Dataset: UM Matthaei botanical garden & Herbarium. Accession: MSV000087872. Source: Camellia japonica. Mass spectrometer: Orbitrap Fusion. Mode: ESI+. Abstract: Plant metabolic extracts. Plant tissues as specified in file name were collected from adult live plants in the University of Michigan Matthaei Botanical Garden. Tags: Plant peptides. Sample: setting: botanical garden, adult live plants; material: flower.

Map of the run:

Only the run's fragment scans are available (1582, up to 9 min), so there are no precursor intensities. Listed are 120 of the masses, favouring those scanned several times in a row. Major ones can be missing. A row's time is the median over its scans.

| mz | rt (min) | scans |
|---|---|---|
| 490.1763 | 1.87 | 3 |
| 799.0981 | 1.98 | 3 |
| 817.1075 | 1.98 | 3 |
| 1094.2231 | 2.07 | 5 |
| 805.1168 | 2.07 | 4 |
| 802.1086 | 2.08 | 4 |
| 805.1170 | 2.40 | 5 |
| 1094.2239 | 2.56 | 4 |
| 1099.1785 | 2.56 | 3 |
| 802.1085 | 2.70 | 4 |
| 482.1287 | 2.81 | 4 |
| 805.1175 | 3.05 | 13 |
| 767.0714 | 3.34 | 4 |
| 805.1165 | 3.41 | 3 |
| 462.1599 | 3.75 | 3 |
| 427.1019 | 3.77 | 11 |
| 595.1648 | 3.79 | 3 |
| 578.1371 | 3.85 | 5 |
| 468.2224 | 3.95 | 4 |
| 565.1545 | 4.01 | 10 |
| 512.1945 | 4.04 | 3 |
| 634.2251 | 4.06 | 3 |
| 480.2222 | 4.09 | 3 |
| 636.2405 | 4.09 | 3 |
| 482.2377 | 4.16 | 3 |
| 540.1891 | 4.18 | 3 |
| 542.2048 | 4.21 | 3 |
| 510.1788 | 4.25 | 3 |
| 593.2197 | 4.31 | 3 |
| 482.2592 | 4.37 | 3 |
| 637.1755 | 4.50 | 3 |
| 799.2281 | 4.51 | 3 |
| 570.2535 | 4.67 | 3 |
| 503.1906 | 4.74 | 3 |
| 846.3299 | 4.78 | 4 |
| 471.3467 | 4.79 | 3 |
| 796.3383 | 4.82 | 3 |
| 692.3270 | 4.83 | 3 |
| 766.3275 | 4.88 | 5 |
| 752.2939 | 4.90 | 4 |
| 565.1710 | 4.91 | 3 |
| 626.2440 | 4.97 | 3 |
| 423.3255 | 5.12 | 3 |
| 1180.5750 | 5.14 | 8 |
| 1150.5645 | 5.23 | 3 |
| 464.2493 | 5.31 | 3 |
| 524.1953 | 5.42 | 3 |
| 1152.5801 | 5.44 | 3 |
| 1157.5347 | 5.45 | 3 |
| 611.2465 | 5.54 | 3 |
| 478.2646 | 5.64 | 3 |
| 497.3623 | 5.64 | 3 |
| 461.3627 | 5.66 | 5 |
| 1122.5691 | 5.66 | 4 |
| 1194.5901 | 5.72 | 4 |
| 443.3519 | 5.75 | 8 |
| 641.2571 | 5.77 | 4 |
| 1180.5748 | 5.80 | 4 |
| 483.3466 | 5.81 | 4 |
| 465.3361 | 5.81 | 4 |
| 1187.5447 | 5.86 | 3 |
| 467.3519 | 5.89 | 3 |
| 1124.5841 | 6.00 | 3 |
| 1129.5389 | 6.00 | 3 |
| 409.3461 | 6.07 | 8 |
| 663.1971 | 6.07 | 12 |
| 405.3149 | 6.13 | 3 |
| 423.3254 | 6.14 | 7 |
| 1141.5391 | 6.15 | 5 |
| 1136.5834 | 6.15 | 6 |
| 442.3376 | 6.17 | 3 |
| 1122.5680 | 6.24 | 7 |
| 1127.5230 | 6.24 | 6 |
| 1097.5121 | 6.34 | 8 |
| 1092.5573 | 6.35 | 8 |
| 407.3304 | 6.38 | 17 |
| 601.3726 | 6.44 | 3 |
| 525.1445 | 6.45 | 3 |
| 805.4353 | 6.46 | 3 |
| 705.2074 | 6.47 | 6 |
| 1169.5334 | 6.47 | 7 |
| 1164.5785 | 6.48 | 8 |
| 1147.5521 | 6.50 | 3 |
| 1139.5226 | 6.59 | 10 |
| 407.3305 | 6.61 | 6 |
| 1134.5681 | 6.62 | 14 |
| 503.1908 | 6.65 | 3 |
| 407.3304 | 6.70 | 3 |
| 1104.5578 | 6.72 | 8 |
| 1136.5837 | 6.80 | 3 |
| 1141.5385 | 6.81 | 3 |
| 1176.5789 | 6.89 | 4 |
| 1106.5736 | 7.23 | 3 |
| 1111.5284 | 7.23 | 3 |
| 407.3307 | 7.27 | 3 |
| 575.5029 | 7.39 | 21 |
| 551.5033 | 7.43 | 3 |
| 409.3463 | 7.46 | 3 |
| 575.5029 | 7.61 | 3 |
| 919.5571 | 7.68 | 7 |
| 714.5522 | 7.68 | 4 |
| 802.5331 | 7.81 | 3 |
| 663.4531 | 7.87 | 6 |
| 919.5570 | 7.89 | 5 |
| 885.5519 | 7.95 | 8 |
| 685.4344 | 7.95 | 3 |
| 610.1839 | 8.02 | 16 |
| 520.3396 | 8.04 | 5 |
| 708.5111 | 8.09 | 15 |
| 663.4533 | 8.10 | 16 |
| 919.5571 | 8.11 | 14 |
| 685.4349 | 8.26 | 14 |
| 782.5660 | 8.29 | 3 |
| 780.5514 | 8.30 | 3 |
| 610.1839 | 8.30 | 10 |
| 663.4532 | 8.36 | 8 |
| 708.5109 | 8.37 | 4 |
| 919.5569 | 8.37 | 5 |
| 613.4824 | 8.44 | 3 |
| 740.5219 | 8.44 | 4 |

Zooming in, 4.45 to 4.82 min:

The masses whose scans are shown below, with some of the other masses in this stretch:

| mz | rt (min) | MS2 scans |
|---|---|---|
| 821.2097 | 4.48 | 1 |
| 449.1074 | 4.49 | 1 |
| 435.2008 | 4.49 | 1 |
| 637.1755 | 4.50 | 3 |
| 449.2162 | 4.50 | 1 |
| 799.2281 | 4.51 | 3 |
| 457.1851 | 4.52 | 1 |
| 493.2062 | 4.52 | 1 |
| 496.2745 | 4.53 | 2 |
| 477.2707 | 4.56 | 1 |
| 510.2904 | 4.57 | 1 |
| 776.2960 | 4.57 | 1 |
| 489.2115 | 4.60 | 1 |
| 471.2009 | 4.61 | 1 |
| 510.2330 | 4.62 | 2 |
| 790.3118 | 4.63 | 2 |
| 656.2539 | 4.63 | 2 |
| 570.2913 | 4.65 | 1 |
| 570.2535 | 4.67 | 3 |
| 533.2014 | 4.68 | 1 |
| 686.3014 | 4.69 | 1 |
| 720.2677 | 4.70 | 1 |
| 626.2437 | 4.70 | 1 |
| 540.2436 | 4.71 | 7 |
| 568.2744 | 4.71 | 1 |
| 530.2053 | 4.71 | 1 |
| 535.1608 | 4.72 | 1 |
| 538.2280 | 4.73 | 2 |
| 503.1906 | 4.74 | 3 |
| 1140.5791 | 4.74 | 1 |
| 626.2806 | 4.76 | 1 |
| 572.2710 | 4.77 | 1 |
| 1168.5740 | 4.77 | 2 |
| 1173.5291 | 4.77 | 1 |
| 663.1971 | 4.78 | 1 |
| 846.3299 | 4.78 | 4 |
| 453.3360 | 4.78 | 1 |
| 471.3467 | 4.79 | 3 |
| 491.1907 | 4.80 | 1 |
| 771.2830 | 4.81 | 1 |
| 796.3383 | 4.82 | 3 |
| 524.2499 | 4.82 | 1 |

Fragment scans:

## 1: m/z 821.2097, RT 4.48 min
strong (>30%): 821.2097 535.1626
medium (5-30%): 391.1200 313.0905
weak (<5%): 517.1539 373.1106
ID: Likely formula C35H42O21 ([M+Na]+, ion C35H42NaO21+).
Ranked candidates for C35H42O21 [M+Na]+: CC(=O)OCC1OC(Oc2c(-c3ccc(O)cc3)oc3cc(O)cc(O)c3c2=O)C(O)C(O)C1OC1OC(C)C(O)C(OC2OC(CO)C(O)C(O)C2O)C1O (in silico) 0.07; CC(=O)OC1C(C)OC(OCC2OC(Oc3c(-c4ccc(O)cc4)oc4cc(O)cc(O)c4c3=O)C(O)C(O)C2O)C(O)C1OC1OC(CO)C(O)C(O)C1O 0.05; none of these 0.88
Peak assignments: 313.0905 C12H18NaO8+; 391.1200 C14H24NaO11+; 535.1626 C20H32NaO15+; 821.2097 precursor

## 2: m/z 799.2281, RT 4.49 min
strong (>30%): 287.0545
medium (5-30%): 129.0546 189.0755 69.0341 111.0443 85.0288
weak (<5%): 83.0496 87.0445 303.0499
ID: Appears at about the same time as scan 1, and the two masses fit one molecule, C35H42O21, as [M+Na]+ there and [M+H]+ here. [M+H]+ of C35H42O21; a weak lead is CC(=O)OC1C(C)OC(OCC2OC(Oc3c(-c4ccc(O)cc4)oc4cc(O)cc(O)c4c3=O)C(OC3OC(CO)C(O)C(O)C3O)C(O)C2O)C(O)C1O or something close to it.
Ranked candidates for C35H42O21 [M+H]+: CC(=O)OC1C(C)OC(OCC2OC(Oc3c(-c4ccc(O)cc4)oc4cc(O)cc(O)c4c3=O)C(OC3OC(CO)C(O)C(O)C3O)C(O)C2O)C(O)C1O 0.08; CC(=O)OC1C(C)OC(OC2C(Oc3c(-c4ccc(O)cc4)oc4cc(OC5OC(CO)C(O)C(O)C5O)cc(O)c4c3=O)OC(CO)C(O)C2O)C(O)C1O (in silico) 0.05; none of these 0.87
Peak assignments: 69.0341 C4H5O+; 83.0496 C5H7O+; 85.0288 C4H5O2+; 111.0443 C6H7O2+; 129.0546 C6H9O3+; 189.0755 C8H13O5+; 287.0545 C15H11O6+

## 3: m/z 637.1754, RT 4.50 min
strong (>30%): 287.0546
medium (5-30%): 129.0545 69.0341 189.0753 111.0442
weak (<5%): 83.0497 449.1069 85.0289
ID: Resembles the [M+H]+ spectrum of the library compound (CC(=O)OC1C(C)OC(Oc2c(-c3ccc(O)cc3)oc3cc(OC4OC(C)C(O)C(O)C4O)cc(O)c3c2=O)C(O)C1O, m/z 621.1814); the precursor differs by +O. Likely C29H32O16, observed as [M+H]+. Suggests an extra oxygen (hydroxylated or oxidized form). Treat the relationship as a lead only.
Peak assignments: 69.0341 C4H5O+; 83.0497 C5H7O+; 85.0289 C4H5O2+; 111.0442 C6H7O2+; 129.0545 C6H9O3+; 189.0753 C8H13O5+; 287.0546 C15H11O6+; 449.1069 C21H21O11+

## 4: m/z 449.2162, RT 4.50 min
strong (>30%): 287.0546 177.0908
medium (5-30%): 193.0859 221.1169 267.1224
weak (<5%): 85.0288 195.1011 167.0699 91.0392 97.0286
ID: Composition C24H33O8+; not identified further. Much of the strong signal is not assigned to this ion.

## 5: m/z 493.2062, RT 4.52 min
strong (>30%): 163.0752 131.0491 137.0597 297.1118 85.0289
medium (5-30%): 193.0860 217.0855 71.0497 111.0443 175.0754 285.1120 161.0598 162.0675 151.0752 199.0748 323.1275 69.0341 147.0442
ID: Likely formula C25H32O10 ([M+H]+, ion C25H33O10+).
Peak assignments: 69.0341 C4H5O+; 71.0497 C4H7O+; 85.0289 C4H5O2+; 111.0443 C6H7O2+; 131.0491 C9H7O+; 137.0597 C8H9O2+; 147.0442 C9H7O2+; 151.0752 C9H11O2+; 161.0598 C10H9O2+; 162.0675 C10H10O2+•; 163.0752 C10H11O2+; 175.0754 C11H11O2+; 193.0860 C11H13O3+; 199.0748 C13H11O2+; 217.0855 C13H13O3+; 285.1120 C17H17O4+; 297.1118 C18H17O4+

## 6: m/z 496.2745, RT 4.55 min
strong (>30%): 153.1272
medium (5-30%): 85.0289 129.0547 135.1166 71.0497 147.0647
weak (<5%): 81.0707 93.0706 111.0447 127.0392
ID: Likely formula C22H38O11 ([M+NH4]+, ion C22H42NO11+).
Peak assignments: 71.0497 C4H7O+; 85.0289 C4H5O2+; 129.0547 C6H9O3+; 135.1166 C10H15+; 147.0647 C6H11O4+; 153.1272 C10H17O+

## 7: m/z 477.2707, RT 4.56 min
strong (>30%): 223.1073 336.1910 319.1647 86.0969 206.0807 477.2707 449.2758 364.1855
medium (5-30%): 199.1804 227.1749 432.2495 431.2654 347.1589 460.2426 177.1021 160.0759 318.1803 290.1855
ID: Likely formula C24H36N4O6 ([M+H]+, ion C24H37N4O6+).
Peak assignments: 86.0969 C5H12N+; 160.0759 C10H10NO+; 177.1021 C10H13N2O+; 199.1804 C11H23N2O+; 206.0807 C11H12NO3+; 223.1073 C11H15N2O3+; 227.1749 C12H23N2O2+; 290.1855 C16H24N3O2+; 318.1803 C17H24N3O3+; 319.1647 C17H23N2O4+; 336.1910 C17H26N3O4+; 431.2654 C23H35N4O4+; 432.2495 C23H34N3O5+; 449.2758 C23H37N4O5+; 477.2707 precursor

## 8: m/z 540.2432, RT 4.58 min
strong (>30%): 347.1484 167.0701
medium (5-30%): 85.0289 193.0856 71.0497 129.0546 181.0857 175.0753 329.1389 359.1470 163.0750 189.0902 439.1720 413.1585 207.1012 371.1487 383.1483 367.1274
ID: Likely formula C26H34O11 ([M+NH4]+, ion C26H38NO11+). Likely class: 2-arylbenzofuran flavonoids.
Peak assignments: 71.0497 C4H7O+; 85.0289 C4H5O2+; 129.0546 C6H9O3+; 163.0750 C10H11O2+; 167.0701 C9H11O3+; 175.0753 C11H11O2+; 181.0857 C10H13O3+; 189.0902 C12H13O2+; 193.0856 C11H13O3+; 207.1012 C12H15O3+; 329.1389 C19H21O5+; 347.1484 C19H23O6+; 413.1585 C23H25O7+

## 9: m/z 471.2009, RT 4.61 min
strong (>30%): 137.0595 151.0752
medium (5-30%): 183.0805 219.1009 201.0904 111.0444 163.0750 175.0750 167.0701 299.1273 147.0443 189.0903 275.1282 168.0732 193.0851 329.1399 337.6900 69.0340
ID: Composition C26H31O8+; not identified further.
Peak assignments: 69.0340 C4H5O+; 111.0444 C6H7O2+; 137.0595 C8H9O2+; 147.0443 C9H7O2+; 151.0752 C9H11O2+; 163.0750 C10H11O2+; 167.0701 C9H11O3+; 175.0750 C11H11O2+; 183.0805 C13H11O+; 189.0903 C12H13O2+; 193.0851 C11H13O3+; 201.0904 C13H13O2+; 219.1009 C13H15O3+; 275.1282 C16H19O4+; 299.1273 C18H19O4+

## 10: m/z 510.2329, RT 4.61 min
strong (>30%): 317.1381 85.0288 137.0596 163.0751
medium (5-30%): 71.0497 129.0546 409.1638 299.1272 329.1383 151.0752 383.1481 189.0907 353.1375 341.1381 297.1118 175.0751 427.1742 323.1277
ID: [M+NH4]+ of C25H32O10. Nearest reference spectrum Massonianoside B, COc1cc(C2Oc3c(O)cc(CCCO)cc3C2CO)ccc1OC1OC(C)C(O)C(O)C1O; the fit is partial, so an isomer is as likely.
Peak assignments: 71.0497 C4H7O+; 85.0288 C4H5O2+; 129.0546 C6H9O3+; 137.0596 C8H9O2+; 151.0752 C9H11O2+; 163.0751 C10H11O2+; 175.0751 C11H11O2+; 189.0907 C12H13O2+; 299.1272 C18H19O4+; 317.1381 C18H21O5+

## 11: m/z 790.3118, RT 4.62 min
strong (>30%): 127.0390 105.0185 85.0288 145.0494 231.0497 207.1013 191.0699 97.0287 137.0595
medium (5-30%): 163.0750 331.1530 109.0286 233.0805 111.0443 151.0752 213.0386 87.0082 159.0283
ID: Likely formula C35H48O19 ([M+NH4]+, ion C35H52NO19+).
Peak assignments: 85.0288 C4H5O2+; 87.0082 C3H3O3+; 97.0287 C5H5O2+; 105.0185 C3H5O4+; 109.0286 C6H5O2+; 111.0443 C6H7O2+; 127.0390 C6H7O3+; 137.0595 C8H9O2+; 145.0494 C6H9O4+; 151.0752 C9H11O2+; 159.0283 C6H7O5+; 163.0750 C10H11O2+; 191.0699 C11H11O3+; 207.1013 C12H15O3+; 213.0386 C9H9O6+; 231.0497 C9H11O7+; 233.0805 C13H13O4+; 331.1530 C19H23O5+

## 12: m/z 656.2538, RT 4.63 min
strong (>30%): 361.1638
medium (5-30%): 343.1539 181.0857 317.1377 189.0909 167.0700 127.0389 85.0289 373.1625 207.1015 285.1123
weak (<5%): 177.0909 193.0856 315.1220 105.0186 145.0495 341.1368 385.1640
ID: Likely formula C30H38O15 ([M+NH4]+, ion C30H42NO15+).
Ranked candidates for C30H38O15 [M+NH4]+: COc1cc(C2Oc3c(OC)cc(CCCO)cc3C2COC2OC(COC(=O)CC(=O)O)C(O)C(O)C2O)cc(OC)c1O (in silico) 0.12; none of these 0.88
Peak assignments: 85.0289 C4H5O2+; 127.0389 C6H7O3+; 167.0700 C9H11O3+; 177.0909 C11H13O2+; 181.0857 C10H13O3+; 189.0909 C12H13O2+; 193.0856 C11H13O3+; 207.1015 C12H15O3+; 285.1123 C17H17O4+; 315.1220 C18H19O5+; 317.1377 C18H21O5+; 343.1539 C20H23O5+; 361.1638 C20H25O6+

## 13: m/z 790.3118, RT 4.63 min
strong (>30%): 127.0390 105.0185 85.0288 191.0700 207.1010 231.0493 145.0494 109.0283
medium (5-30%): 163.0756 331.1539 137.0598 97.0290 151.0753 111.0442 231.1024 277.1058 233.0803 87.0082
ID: Likely formula C35H48O19 ([M+NH4]+, ion C35H52NO19+).
Peak assignments: 85.0288 C4H5O2+; 87.0082 C3H3O3+; 97.0290 C5H5O2+; 105.0185 C3H5O4+; 109.0283 C6H5O2+; 111.0442 C6H7O2+; 127.0390 C6H7O3+; 137.0598 C8H9O2+; 145.0494 C6H9O4+; 151.0753 C9H11O2+; 163.0756 C10H11O2+; 191.0700 C11H11O3+; 207.1010 C12H15O3+; 231.0493 C9H11O7+; 231.1024 C14H15O3+; 233.0803 C13H13O4+; 331.1539 C19H23O5+

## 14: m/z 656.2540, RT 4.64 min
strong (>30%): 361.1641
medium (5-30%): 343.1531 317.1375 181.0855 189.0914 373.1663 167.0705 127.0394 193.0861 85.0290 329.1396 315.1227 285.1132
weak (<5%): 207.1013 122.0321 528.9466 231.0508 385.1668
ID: Likely formula C30H38O15 ([M+NH4]+, ion C30H42NO15+).
Ranked candidates for C30H38O15 [M+NH4]+: COc1cc(C2Oc3c(OC)cc(CCCO)cc3C2COC2OC(COC(=O)CC(=O)O)C(O)C(O)C2O)cc(OC)c1O (in silico) 0.12; none of these 0.88
Peak assignments: 85.0290 C4H5O2+; 127.0394 C6H7O3+; 167.0705 C9H11O3+; 181.0855 C10H13O3+; 189.0914 C12H13O2+; 193.0861 C11H13O3+; 207.1013 C12H15O3+; 285.1132 C17H17O4+; 315.1227 C18H19O5+; 317.1375 C18H21O5+; 329.1396 C19H21O5+; 343.1531 C20H23O5+; 361.1641 C20H25O6+

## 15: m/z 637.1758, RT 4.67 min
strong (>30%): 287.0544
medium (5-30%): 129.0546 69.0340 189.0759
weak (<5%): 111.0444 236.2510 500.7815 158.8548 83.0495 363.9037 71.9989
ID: Likely formula C29H32O16 ([M+H]+, ion C29H33O16+).
Peak assignments: 69.0340 C4H5O+; 111.0444 C6H7O2+; 129.0546 C6H9O3+; 189.0759 C8H13O5+; 287.0544 C15H11O6+

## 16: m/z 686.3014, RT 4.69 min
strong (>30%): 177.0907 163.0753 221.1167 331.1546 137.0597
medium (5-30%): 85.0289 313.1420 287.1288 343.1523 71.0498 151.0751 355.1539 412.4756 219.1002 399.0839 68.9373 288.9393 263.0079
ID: Likely formula C32H44O15 ([M+NH4]+, ion C32H48NO15+). Likely class: 2-arylbenzofuran flavonoids.
Ranked candidates for C32H44O15 [M+NH4]+: COc1cc(C2Oc3c(OC)cc(CCCO)cc3C2COC2OC(COC3OC(C)C(O)C(O)C3O)C(O)C(O)C2O)ccc1O 0.18; COc1cc(C2Oc3c(OC)cc(CCCOC4OC(CO)C(O)C(O)C4O)cc3C2COC2OC(C)C(O)C(O)C2O)ccc1O 0.14; COc1cc(C2Oc3c(OC)cc(CCCO)cc3C2COC2OC(CO)C(O)C(O)C2O)ccc1OC1OC(C)C(O)C(O)C1O (in silico) 0.06; none of these 0.62
Peak assignments: 71.0498 C4H7O+; 85.0289 C4H5O2+; 137.0597 C8H9O2+; 151.0751 C9H11O2+; 163.0753 C10H11O2+; 177.0907 C11H13O2+; 221.1167 C13H17O3+; 287.1288 C17H19O4+; 331.1546 C19H23O5+; 355.1539 C21H23O5+

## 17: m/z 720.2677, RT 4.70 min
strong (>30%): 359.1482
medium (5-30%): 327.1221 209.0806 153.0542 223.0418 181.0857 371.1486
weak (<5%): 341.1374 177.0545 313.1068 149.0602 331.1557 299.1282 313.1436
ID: Ranked ion formulas (unconfirmed): C29H47NNaO18+ 0.16.

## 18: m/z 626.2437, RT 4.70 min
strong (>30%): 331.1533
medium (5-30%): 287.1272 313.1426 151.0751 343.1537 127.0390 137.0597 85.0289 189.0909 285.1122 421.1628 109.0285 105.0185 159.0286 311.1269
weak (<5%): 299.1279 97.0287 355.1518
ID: Likely formula C29H36O14 ([M+NH4]+, ion C29H40NO14+).
Ranked candidates for C29H36O14 [M+NH4]+: COc1cc(C2Oc3c(OC)cc(CCCO)cc3C2COC2OC(COC(=O)CC(=O)O)C(O)C(O)C2O)ccc1O (in silico) 0.21; none of these 0.79
Peak assignments: 85.0289 C4H5O2+; 97.0287 C5H5O2+; 105.0185 C3H5O4+; 109.0285 C6H5O2+; 127.0390 C6H7O3+; 137.0597 C8H9O2+; 151.0751 C9H11O2+; 159.0286 C6H7O5+; 189.0909 C12H13O2+; 285.1122 C17H17O4+; 287.1272 C17H19O4+; 299.1279 C18H19O4+; 311.1269 C19H19O4+; 313.1426 C19H21O4+; 331.1533 C19H23O5+; 343.1537 C20H23O5+

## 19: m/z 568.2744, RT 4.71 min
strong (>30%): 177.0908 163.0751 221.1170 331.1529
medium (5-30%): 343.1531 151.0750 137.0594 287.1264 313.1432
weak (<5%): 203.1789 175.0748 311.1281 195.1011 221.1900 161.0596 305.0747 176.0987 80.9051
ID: Best ion formula, uncertain: C28H42NO11+.
Peak assignments: 137.0594 C8H9O2+; 151.0750 C9H11O2+; 163.0751 C10H11O2+; 175.0748 C11H11O2+; 177.0908 C11H13O2+; 195.1011 C11H15O3+; 203.1789 C15H23+; 221.1170 C13H17O3+; 311.1281 C19H19O4+; 313.1432 C19H21O4+; 343.1531 C20H23O5+

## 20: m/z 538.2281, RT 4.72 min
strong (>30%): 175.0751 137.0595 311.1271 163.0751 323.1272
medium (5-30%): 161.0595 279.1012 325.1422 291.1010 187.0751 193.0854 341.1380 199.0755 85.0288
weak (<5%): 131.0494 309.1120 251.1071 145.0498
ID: [M+NH4]+ of C26H32O11; a weak lead is COc1cc(C2Oc3c(OC)cc(C=CCO)cc3C2COC2OC(CO)C(O)C(O)C2O)ccc1O or something close to it.
Peak assignments: 85.0288 C4H5O2+; 131.0494 C9H7O+; 137.0595 C8H9O2+; 161.0595 C10H9O2+; 163.0751 C10H11O2+; 175.0751 C11H11O2+; 187.0751 C12H11O2+; 193.0854 C11H13O3+; 199.0755 C13H11O2+; 279.1012 C18H15O3+; 291.1010 C19H15O3+; 311.1271 C19H19O4+; 341.1380 C20H21O5+

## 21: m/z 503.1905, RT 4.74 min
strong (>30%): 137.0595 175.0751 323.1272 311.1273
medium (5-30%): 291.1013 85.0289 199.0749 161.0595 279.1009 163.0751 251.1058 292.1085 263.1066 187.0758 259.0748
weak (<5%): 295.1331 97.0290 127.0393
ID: Appears at about the same time as scan 20, and together they fit one molecule, C26H32O11, as [M+NH4]+ there and [M+H-H2O]+ here. The ion is then C26H31O10+.
Peak assignments: 85.0289 C4H5O2+; 97.0290 C5H5O2+; 127.0393 C6H7O3+; 137.0595 C8H9O2+; 161.0595 C10H9O2+; 163.0751 C10H11O2+; 175.0751 C11H11O2+; 187.0758 C12H11O2+; 199.0749 C13H11O2+; 259.0748 C18H11O2+; 263.1066 C18H15O2+; 279.1009 C18H15O3+; 291.1013 C19H15O3+; 295.1331 C19H19O3+; 311.1273 C19H19O4+; 323.1272 C20H19O4+

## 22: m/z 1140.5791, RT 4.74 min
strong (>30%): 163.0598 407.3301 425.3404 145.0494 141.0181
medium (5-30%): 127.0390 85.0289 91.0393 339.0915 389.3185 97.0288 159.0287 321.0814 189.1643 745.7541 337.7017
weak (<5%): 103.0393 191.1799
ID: Likely formula C53H86O25 ([M+NH4]+, ion C53H90NO25+).
Peak assignments: 85.0289 C4H5O2+; 91.0393 C3H7O3+; 97.0288 C5H5O2+; 103.0393 C4H7O3+; 127.0390 C6H7O3+; 141.0181 C6H5O4+; 145.0494 C6H9O4+; 159.0287 C6H7O5+; 163.0598 C6H11O5+; 189.1643 C14H21+; 191.1799 C14H23+; 321.0814 C12H17O10+; 339.0915 C12H19O11+; 407.3301 C29H43O+; 425.3404 C29H45O2+

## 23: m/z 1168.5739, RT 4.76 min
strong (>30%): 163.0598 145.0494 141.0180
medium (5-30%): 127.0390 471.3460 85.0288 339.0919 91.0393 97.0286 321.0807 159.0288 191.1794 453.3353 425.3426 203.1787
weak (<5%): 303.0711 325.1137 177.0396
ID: Likely formula C54H86O26 ([M+NH4]+, ion C54H90NO26+).
Peak assignments: 85.0288 C4H5O2+; 91.0393 C3H7O3+; 97.0286 C5H5O2+; 127.0390 C6H7O3+; 141.0180 C6H5O4+; 145.0494 C6H9O4+; 159.0288 C6H7O5+; 163.0598 C6H11O5+; 191.1794 C14H23+; 203.1787 C15H23+; 303.0711 C12H15O9+; 321.0807 C12H17O10+; 339.0919 C12H19O11+; 425.3426 C29H45O2+; 453.3353 C30H45O3+; 471.3460 C30H47O4+

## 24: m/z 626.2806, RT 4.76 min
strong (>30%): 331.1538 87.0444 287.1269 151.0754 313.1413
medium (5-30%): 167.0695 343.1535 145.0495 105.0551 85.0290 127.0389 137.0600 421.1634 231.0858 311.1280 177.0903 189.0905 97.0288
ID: Best ion formula, uncertain: C30H44NO13+.
Peak assignments: 85.0290 C4H5O2+; 87.0444 C4H7O2+; 97.0288 C5H5O2+; 105.0551 C4H9O3+; 127.0389 C6H7O3+; 137.0600 C8H9O2+; 145.0495 C6H9O4+; 151.0754 C9H11O2+; 167.0695 C9H11O3+; 177.0903 C11H13O2+; 189.0905 C12H13O2+; 231.0858 C10H15O6+; 287.1269 C17H19O4+; 311.1280 C19H19O4+; 331.1538 C19H23O5+; 343.1535 C20H23O5+

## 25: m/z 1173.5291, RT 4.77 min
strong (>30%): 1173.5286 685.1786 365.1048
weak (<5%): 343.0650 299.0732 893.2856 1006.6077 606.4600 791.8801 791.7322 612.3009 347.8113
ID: Comes out with scan 23, and together they fit one molecule, C54H86O26, as [M+NH4]+ there and [M+Na]+ here. That would make the ion C54H86NaO26+.
Peak assignments: 365.1048 C12H22NaO11+; 685.1786 C24H38NaO21+; 1173.5286 precursor

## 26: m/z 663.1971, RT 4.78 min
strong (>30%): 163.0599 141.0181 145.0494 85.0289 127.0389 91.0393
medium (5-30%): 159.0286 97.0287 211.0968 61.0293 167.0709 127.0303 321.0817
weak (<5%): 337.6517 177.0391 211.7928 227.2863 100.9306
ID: Composition C24H39O21+; not identified further. Likely class: Organooxygen compounds.
Peak assignments: 61.0293 C2H5O2+; 85.0289 C4H5O2+; 91.0393 C3H7O3+; 97.0287 C5H5O2+; 127.0389 C6H7O3+; 141.0181 C6H5O4+; 145.0494 C6H9O4+; 159.0286 C6H7O5+; 163.0599 C6H11O5+; 167.0709 C9H11O3+; 211.0968 C11H15O4+; 321.0817 C12H17O10+

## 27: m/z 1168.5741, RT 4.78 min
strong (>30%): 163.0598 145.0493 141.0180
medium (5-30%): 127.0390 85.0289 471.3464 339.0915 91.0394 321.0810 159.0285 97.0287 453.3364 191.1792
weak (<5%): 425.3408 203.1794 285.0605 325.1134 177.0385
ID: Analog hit: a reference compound | CC1(C)CCC2(C(=O)OC3OC(CO)C(O)C(O)C3O)CCC3(C)C(=CCC4C5(C)CCC(OC6OC(C(=O)O)C(OC7OC(CO)C(O)C(O)C7O)C(OC7OC(CO)C(O)C(O)C7O)C6O)C(C)(C)C5CCC43C)C2C1 | [M+NH4]+ | delta +31.9898 | +O2. Likely C54H86O26, observed as [M+NH4]+. Treat the relationship as a lead only.
Peak assignments: 85.0289 C4H5O2+; 97.0287 C5H5O2+; 127.0390 C6H7O3+; 141.0180 C6H5O4+; 145.0493 C6H9O4+; 159.0285 C6H7O5+; 163.0598 C6H11O5+; 177.0385 C6H9O6+; 191.1792 C14H23+; 285.0605 C12H13O8+; 321.0810 C12H17O10+; 325.1134 C12H21O10+; 339.0915 C12H19O11+; 471.3464 C30H47O4+

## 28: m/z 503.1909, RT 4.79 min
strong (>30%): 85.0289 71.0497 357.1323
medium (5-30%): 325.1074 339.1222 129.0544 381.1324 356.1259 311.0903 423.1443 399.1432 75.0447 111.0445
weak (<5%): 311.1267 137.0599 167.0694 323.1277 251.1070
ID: Elutes with scan 20, and together they fit one molecule, C26H32O11, as [M+NH4]+ there and [M+H-H2O]+ here. The ion is then C26H31O10+.
Peak assignments: 71.0497 C4H7O+; 75.0447 C3H7O2+; 85.0289 C4H5O2+; 111.0445 C6H7O2+; 129.0544 C6H9O3+; 137.0599 C8H9O2+; 167.0694 C9H11O3+; 251.1070 C17H15O2+; 323.1277 C20H19O4+; 325.1074 C19H17O5+; 339.1222 C20H19O5+; 357.1323 C20H21O6+; 381.1324 C22H21O6+; 399.1432 C22H23O7+; 423.1443 C24H23O7+

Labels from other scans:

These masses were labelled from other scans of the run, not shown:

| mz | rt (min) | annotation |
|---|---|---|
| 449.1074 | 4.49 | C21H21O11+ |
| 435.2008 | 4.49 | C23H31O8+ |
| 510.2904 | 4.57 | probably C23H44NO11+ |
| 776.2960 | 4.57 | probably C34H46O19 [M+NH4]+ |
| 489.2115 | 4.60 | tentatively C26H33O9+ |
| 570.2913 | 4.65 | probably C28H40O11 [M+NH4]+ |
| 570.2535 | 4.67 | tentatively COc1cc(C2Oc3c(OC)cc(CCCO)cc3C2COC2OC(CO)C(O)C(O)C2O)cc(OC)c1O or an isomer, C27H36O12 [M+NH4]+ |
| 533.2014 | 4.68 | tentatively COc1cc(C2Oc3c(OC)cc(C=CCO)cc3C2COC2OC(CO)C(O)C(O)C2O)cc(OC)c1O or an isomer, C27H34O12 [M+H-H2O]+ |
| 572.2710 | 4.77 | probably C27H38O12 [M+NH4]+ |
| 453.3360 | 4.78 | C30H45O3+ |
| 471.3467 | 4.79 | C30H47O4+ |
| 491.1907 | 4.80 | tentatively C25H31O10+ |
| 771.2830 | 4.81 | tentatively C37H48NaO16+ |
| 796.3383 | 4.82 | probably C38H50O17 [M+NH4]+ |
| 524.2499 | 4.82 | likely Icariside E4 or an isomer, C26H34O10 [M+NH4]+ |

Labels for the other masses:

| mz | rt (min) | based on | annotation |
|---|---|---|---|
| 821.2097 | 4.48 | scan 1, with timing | probably [M+Na]+ of the molecule that gives 799.2281 (C35H42O21) |
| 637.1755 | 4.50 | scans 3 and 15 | probably C29H32O16 [M+H]+ |
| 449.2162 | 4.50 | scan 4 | probably C24H33O8+ (the spectrum may be mixed) |
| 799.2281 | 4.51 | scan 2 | tentatively CC(=O)OC1C(C)OC(OCC2OC(Oc3c(-c4ccc(O)cc4)oc4cc(O)cc(O)c4c3=O)C(OC3OC(CO)C(O)C(O)C3O)C(O)C2O)C(O)C1O or an isomer, C35H42O21 [M+H]+ |
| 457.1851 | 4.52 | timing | probably [M+H-2H2O]+ of the molecule that gives 493.2062 (C25H32O10) |
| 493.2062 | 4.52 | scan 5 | probably C25H32O10 [M+H]+ |
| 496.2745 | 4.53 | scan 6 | probably C22H38O11 [M+NH4]+ |
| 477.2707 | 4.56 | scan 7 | probably C24H36N4O6 [M+H]+ |
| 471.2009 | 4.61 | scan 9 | C26H31O8+ |
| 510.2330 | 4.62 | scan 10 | tentatively Massonianoside B or an isomer, C25H32O10 [M+NH4]+ |
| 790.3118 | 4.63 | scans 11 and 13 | probably C35H48O19 [M+NH4]+ |
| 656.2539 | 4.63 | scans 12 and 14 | probably C30H38O15 [M+NH4]+ |
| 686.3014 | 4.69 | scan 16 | probably C32H44O15 [M+NH4]+ |
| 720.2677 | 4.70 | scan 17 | unassigned |
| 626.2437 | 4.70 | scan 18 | probably C29H36O14 [M+NH4]+ |
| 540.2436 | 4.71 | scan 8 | probably C26H34O11 [M+NH4]+ |
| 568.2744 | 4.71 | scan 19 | tentatively C28H42NO11+ |
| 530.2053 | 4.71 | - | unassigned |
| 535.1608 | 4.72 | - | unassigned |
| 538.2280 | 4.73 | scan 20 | tentatively COc1cc(C2Oc3c(OC)cc(C=CCO)cc3C2COC2OC(CO)C(O)C(O)C2O)ccc1O or an isomer, C26H32O11 [M+NH4]+ |
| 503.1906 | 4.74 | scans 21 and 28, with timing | probably [M+H-H2O]+ of the molecule that gives 538.2280 (C26H32O11) |
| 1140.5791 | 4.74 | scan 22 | probably C53H86O25 [M+NH4]+ |
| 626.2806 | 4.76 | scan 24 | tentatively C30H44NO13+ |
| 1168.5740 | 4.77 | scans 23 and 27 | probably C54H86O26 [M+NH4]+ |
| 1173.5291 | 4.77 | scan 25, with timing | probably [M+Na]+ of the molecule that gives 1168.5740 (C54H86O26) |
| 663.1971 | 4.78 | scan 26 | C24H39O21+ |
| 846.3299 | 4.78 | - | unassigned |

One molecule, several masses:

- At 4.51 min, 2 masses probably come from one molecule, tentatively CC(=O)OC1C(C)OC(OCC2OC(Oc3c(-c4ccc(O)cc4)oc4cc(O)cc(O)c4c3=O)C(OC3OC(CO)C(O)C(O)C3O)C(O)C2O)C(O)C1O or an isomer (C35H42O21): 799.2281 [M+H]+ and 821.2097 [M+Na]+.
- At 4.52 min, 2 masses probably come from one molecule, C25H32O10: 493.2062 [M+H]+ and 457.1851 [M+H-2H2O]+.
- At 4.73 min, 2 masses probably come from one molecule, tentatively COc1cc(C2Oc3c(OC)cc(C=CCO)cc3C2COC2OC(CO)C(O)C(O)C2O)ccc1O or an isomer (C26H32O11): 538.2280 [M+NH4]+ and 503.1906 [M+H-H2O]+.
- At 4.77 min, 2 masses probably come from one molecule, C54H86O26: 1168.5740 [M+NH4]+ and 1173.5291 [M+Na]+.